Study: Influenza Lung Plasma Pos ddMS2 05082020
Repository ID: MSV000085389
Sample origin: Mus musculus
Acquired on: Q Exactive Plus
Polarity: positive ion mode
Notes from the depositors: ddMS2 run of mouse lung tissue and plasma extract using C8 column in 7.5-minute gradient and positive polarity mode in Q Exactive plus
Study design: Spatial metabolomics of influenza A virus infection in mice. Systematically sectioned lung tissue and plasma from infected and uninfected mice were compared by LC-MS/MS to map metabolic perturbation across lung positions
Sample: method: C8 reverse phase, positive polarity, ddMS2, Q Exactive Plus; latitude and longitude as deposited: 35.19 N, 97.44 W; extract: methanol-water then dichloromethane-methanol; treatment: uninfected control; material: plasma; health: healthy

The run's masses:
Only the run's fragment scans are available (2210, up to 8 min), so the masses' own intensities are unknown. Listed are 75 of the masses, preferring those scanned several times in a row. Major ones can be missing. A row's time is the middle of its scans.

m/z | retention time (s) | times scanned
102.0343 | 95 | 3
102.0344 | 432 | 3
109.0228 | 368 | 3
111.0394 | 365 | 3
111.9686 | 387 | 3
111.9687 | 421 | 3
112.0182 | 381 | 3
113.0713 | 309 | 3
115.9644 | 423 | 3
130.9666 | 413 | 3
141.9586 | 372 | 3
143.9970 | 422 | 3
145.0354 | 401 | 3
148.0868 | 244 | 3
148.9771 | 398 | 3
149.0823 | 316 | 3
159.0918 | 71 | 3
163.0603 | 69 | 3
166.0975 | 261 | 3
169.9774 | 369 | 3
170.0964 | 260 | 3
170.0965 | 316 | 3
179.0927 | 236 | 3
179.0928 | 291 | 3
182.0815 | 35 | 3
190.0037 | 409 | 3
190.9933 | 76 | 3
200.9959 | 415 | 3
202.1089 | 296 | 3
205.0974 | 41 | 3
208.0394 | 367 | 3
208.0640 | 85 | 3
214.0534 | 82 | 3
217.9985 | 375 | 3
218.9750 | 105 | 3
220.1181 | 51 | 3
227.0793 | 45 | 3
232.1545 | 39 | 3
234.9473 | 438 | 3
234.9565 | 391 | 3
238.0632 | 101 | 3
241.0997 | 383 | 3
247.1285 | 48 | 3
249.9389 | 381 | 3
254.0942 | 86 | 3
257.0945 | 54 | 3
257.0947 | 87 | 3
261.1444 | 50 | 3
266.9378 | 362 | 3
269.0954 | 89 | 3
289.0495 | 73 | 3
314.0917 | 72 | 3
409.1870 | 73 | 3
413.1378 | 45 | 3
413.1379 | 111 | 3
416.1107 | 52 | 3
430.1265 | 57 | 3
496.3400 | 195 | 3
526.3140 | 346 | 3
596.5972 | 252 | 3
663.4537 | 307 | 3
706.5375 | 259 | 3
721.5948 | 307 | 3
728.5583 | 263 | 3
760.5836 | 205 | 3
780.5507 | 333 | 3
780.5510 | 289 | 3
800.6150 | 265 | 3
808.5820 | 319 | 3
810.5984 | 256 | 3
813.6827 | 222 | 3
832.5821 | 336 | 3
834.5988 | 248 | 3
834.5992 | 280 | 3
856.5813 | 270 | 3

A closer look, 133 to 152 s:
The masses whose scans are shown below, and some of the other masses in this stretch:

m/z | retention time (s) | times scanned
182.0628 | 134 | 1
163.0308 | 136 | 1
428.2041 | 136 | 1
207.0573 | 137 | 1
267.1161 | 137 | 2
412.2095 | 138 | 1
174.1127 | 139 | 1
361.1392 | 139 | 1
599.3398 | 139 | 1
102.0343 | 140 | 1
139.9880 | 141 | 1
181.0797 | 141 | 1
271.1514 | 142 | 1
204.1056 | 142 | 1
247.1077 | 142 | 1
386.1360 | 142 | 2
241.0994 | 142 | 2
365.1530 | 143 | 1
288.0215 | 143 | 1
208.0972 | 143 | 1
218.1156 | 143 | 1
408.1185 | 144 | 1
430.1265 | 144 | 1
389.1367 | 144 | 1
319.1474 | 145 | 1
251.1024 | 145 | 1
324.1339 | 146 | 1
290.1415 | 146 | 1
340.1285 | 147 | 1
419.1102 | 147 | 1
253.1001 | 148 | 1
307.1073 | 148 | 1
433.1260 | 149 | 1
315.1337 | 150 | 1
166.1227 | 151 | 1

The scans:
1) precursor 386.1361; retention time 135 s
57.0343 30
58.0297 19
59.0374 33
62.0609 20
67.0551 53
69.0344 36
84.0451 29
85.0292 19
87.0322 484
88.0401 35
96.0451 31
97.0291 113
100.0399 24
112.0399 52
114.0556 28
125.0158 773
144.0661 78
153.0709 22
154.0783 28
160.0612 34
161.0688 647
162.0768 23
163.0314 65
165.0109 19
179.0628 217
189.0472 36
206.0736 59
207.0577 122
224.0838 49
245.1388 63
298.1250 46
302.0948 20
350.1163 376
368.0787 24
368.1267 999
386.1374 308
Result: Tentative composition C18H25ClNO6+.
Annotated peaks:
  67.0551 C5H7+
  97.0291 C5H5O2+
  112.0399 C5H6NO2+
  125.0158 C7H6Cl+
  144.0661 C6H10NO3+
  163.0314 C10H8Cl+
  179.0628 C11H12Cl+
  206.0736 C12H13ClN+
  207.0577 C12H12ClO+
  245.1388 C12H21O5+
  350.1163 C18H21ClNO4+ loss of 2 H2O
  368.1267 C18H23ClNO5+ loss of H2O
  386.1374 C18H25ClNO6+ (precursor)

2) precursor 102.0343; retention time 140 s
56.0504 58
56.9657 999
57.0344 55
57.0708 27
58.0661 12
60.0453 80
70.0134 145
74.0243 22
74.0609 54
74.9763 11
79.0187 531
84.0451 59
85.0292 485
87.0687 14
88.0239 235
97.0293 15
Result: Unassigned.

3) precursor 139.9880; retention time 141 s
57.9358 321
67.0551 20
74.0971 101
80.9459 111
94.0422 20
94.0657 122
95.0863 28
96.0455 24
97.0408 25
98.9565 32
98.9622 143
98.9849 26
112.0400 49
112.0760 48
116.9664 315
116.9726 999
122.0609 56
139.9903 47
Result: Reads as inorganic or metal-containing ion.

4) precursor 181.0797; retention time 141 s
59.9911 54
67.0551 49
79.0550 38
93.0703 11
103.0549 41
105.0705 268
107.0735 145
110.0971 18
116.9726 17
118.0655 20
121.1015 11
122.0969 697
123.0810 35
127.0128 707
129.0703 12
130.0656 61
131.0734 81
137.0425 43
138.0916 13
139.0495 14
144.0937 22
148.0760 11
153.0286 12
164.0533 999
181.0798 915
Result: Likely formula C9H12N2S ([M+H]+, ion C9H13N2S+). Likely class: Benzene and substituted derivatives.
Annotated peaks:
  59.9911 CH2NS+
  67.0551 C5H7+
  103.0549 C8H7+ loss of CH6N2S
  105.0705 C8H9+ loss of CH4N2S
  107.0735 C7H9N+•
  122.0969 C8H12N+ loss of CHNS
  130.0656 C9H8N+
  137.0425 C8H9S+ loss of CH4N2
  164.0533 C9H10NS+ loss of NH3
  181.0798 C9H13N2S+ (precursor)
Chance of each structure for C9H12N2S [M+H]+:
  (2,6-dimethylphenyl)thiourea, Cc1cccc(C)c1NC(N)=S: 0.45
  not listed: 0.55

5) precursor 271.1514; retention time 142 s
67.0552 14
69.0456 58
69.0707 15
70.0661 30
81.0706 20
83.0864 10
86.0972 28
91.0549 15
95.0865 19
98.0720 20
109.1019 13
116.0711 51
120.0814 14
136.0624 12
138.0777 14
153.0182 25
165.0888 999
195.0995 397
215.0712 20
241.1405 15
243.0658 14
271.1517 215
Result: By mass alone: 69.0456 C3H5N2+. Formula candidates: C10H19N6O3+ 0.25.

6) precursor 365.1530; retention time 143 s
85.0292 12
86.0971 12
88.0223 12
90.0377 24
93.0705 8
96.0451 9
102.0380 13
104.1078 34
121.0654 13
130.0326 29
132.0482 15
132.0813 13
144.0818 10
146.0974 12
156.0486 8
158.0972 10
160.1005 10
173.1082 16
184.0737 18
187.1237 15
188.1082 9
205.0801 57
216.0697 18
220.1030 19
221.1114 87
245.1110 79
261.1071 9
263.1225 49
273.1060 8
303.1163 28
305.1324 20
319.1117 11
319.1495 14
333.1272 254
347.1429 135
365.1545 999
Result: By mass alone: 173.1082 C11H13N2+, 121.0654 C8H9O+, 104.1078 C5H14NO+.

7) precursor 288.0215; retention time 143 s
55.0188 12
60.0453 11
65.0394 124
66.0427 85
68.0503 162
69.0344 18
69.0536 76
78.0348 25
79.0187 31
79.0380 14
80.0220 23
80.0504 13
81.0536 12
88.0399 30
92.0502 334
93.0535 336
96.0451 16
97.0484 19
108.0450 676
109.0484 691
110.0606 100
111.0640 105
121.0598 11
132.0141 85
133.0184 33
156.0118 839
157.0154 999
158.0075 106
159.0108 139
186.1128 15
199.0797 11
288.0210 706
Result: Tentative composition C10H11ClN3O3S+. This scan alone may not settle the call.
Annotated peaks:
  65.0394 C5H5+
  68.0503 C4H6N+
  92.0502 C6H6N+
  108.0450 C6H6NO+
  110.0606 C6H8NO+
  156.0118 C6H6NO2S+
  159.0108 C4H5N3O2S+•
  288.0210 C10H11ClN3O3S+ (precursor)

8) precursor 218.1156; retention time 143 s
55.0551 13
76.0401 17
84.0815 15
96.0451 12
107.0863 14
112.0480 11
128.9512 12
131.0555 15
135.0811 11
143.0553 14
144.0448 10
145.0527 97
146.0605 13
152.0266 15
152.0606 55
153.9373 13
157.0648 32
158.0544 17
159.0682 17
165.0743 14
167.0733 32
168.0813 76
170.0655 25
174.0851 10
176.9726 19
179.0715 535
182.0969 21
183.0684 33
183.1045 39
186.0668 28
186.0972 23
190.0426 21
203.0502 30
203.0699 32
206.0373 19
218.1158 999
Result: Ion formula C11H17NNaO2+; adduct and structure open. Another ion of the same compound would help confirm this.

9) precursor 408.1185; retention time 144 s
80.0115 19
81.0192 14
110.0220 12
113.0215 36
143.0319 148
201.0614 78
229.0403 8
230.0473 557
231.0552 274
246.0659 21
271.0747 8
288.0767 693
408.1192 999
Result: Formula candidates: C17H24NNaO7P+ 0.34.

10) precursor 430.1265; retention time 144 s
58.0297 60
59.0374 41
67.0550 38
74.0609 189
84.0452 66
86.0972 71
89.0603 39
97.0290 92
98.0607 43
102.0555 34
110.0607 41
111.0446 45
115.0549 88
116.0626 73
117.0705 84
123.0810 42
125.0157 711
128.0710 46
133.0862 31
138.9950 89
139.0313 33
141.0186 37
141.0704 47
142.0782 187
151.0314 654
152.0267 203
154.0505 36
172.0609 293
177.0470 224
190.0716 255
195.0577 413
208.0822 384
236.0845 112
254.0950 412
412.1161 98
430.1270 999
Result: Likely formula C19H24ClNO8 ([M+H]+, ion C19H25ClNO8+).
Annotated peaks:
  58.0297 C2H4NO+
  67.0550 C5H7+
  74.0609 C3H8NO+
  84.0452 C4H6NO+
  86.0972 C5H12N+
  89.0603 C4H9O2+
  97.0290 C5H5O2+
  98.0607 C5H8NO+
  102.0555 C4H8NO2+
  110.0607 C6H8NO+
  111.0446 C6H7O2+
  115.0549 C9H7+
  116.0626 C9H8+•
  117.0705 C9H9+
  123.0810 C8H11O+
  125.0157 C7H6Cl+
  128.0710 C6H10NO2+
  133.0862 C6H13O3+
  138.9950 C7H4ClO+
  139.0313 C8H8Cl+
  141.0186 C6H5O4+
  141.0704 C11H9+
  142.0782 C11H10+•
  151.0314 C9H8Cl+
  152.0267 C8H7ClN+
  154.0505 C7H8NO3+
  172.0609 C7H10NO4+
  177.0470 C11H10Cl+
  190.0716 C7H12NO5+
  195.0577 C11H12ClO+
  208.0822 C7H14NO6+
  236.0845 C13H15ClNO+
  254.0950 C13H17ClNO2+
  430.1270 C19H25ClNO8+ (precursor)
Chance of each structure for C19H24ClNO8 [M+H]+:
  CN(C1OC(C(=O)O)C(O)C(O)C1O)C1(c2ccccc2Cl)CCCC(O)C1=O (in silico): 0.13
  not listed: 0.87

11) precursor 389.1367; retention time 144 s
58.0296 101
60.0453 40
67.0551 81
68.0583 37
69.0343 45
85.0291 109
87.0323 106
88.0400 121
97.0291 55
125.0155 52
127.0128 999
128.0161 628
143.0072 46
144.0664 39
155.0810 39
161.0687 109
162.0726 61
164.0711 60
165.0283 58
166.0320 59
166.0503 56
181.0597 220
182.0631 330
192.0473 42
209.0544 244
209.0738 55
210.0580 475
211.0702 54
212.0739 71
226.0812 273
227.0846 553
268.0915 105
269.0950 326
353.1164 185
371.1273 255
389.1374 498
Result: Mass differences fit H2O to 371.1273, C6H10O5 to 227.0846. By mass alone: 97.0291 C5H5O2+, 88.0400 C3H6NO2+, 85.0291 C4H5O2+, 67.0551 C5H7+, 58.0296 C2H4NO+.

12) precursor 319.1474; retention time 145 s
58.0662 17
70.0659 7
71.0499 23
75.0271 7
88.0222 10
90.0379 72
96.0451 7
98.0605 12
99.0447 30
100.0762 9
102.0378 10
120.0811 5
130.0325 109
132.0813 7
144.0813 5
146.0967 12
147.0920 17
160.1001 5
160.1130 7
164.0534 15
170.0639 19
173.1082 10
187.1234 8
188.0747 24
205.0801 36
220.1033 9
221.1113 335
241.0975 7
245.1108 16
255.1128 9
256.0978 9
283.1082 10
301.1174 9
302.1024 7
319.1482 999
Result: Formula candidates: C17H23N2O2S+ 0.69. If right, neutral C17H22N2O2S, [M+H]+. Assuming C17H23N2O2S+: assigned product ions: 221.1113 C12H17N2S+, 205.0801 C11H13N2S+, 188.0747 C8H14NO2S+, 170.0639 C8H12NOS+, 164.0534 C9H10NS+, 147.0920 C9H11N2+, 130.0325 C5H8NOS+, 99.0447 C5H7O2+, 90.0379 C3H8NS+, 71.0499 C4H7O+, 58.0662 C3H8N+.

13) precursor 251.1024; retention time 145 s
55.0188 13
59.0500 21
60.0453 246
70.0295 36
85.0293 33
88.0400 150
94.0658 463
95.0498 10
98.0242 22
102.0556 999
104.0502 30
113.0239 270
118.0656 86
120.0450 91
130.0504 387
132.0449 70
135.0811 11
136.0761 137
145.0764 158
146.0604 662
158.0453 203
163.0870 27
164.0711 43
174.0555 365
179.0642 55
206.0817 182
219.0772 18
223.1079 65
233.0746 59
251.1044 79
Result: [M+H]+ of C12H14N2O4; a weak lead is methyl 4-(2-aminophenyl)-2-formamido-4-oxobutanoate, COC(=O)C(CC(=O)c1ccccc1N)NC=O or something close to it. Likely class: Carboxylic acids and derivatives.
Annotated peaks:
  60.0453 C2H6NO+
  88.0400 C3H6NO2+
  94.0658 C6H8N+
  102.0556 C4H8NO2+
  113.0239 C5H5O3+
  118.0656 C8H8N+
  120.0450 C7H6NO+
  130.0504 C5H8NO3+
  132.0449 C8H6NO+
  136.0761 C8H10NO+
  145.0764 C9H9N2+
  146.0604 C9H8NO+
  158.0453 C6H8NO4+ loss of C6H7N
  164.0711 C9H10NO2+ loss of C3H5NO2
  174.0555 C10H8NO2+ loss of C2H7NO2
  206.0817 C11H12NO3+ loss of CH3NO
  251.1044 C12H15N2O4+ (precursor)
Chance of each structure for C12H14N2O4 [M+H]+:
  methyl 4-(2-aminophenyl)-2-formamido-4-oxobutanoate, COC(=O)C(CC(=O)c1ccccc1N)NC=O: 0.34
  not listed: 0.66

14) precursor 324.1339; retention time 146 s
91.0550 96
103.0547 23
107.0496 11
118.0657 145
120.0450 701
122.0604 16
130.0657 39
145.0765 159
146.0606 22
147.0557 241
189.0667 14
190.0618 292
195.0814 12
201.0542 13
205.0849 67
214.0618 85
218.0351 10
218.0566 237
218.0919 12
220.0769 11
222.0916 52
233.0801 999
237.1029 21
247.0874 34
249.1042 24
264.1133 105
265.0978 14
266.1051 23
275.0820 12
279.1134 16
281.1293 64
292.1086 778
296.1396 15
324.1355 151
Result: Ion formula C18H18N3O3+; adduct and structure open. This scan alone may not settle the call.
Annotated peaks:
  91.0550 C7H7+
  118.0657 C8H8N+
  120.0450 C7H6NO+
  145.0765 C9H9N2+
  147.0557 C8H7N2O+
  190.0618 C9H8N3O2+
  214.0618 C11H8N3O2+
  218.0566 C10H8N3O3+
  233.0801 C11H11N3O3+•
  281.1293 C17H17N2O2+ loss of HNCO
  292.1086 C17H14N3O2+ loss of CH4O
  324.1355 C18H18N3O3+ (precursor)

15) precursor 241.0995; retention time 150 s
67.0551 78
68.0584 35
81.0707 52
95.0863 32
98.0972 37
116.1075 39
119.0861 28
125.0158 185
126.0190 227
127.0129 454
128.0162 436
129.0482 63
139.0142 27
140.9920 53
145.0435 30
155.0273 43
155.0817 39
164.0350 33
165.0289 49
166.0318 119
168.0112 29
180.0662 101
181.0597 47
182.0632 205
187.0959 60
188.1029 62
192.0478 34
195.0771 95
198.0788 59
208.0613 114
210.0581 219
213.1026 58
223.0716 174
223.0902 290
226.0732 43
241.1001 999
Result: Mass differences fit H2O to 223.0902, CH5N to 210.0581. By mass alone: 119.0861 C9H11+, 116.1075 C6H14NO+, 98.0972 C6H12N+, 95.0863 C7H11+, 81.0707 C6H9+, 67.0551 C5H7+.

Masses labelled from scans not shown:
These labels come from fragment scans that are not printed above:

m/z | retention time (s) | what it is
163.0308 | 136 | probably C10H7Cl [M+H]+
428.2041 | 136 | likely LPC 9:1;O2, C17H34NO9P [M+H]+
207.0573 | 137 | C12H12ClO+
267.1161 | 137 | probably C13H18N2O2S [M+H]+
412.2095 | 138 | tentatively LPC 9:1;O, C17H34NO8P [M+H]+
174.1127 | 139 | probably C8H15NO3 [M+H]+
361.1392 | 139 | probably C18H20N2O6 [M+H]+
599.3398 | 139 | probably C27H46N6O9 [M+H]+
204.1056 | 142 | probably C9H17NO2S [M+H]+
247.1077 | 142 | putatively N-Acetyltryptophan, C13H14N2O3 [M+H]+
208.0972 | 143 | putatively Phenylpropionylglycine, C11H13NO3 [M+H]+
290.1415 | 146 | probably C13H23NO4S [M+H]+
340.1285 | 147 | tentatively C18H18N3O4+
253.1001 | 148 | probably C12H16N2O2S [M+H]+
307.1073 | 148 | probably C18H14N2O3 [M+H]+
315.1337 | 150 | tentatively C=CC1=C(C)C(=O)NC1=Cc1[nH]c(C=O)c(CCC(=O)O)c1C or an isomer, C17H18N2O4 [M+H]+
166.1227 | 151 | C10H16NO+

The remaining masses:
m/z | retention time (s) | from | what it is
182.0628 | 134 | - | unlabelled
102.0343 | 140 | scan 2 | unlabelled
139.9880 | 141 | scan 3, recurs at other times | probably an inorganic or metal-containing ion (perhaps background, or a peak's tail)
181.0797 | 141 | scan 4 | probably C9H12N2S [M+H]+
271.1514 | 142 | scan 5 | unlabelled
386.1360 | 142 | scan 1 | tentatively C18H25ClNO6+
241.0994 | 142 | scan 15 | unlabelled
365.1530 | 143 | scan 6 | unlabelled
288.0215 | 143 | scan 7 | tentatively C10H11ClN3O3S+
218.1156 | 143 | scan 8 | probably C11H17NNaO2+
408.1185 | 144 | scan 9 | unlabelled
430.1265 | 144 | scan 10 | probably C19H24ClNO8 [M+H]+
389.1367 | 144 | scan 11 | unlabelled
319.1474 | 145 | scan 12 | unlabelled
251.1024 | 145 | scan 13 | tentatively methyl 4-(2-aminophenyl)-2-formamido-4-oxobutanoate or an isomer, C12H14N2O4 [M+H]+
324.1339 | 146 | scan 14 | probably C18H18N3O3+
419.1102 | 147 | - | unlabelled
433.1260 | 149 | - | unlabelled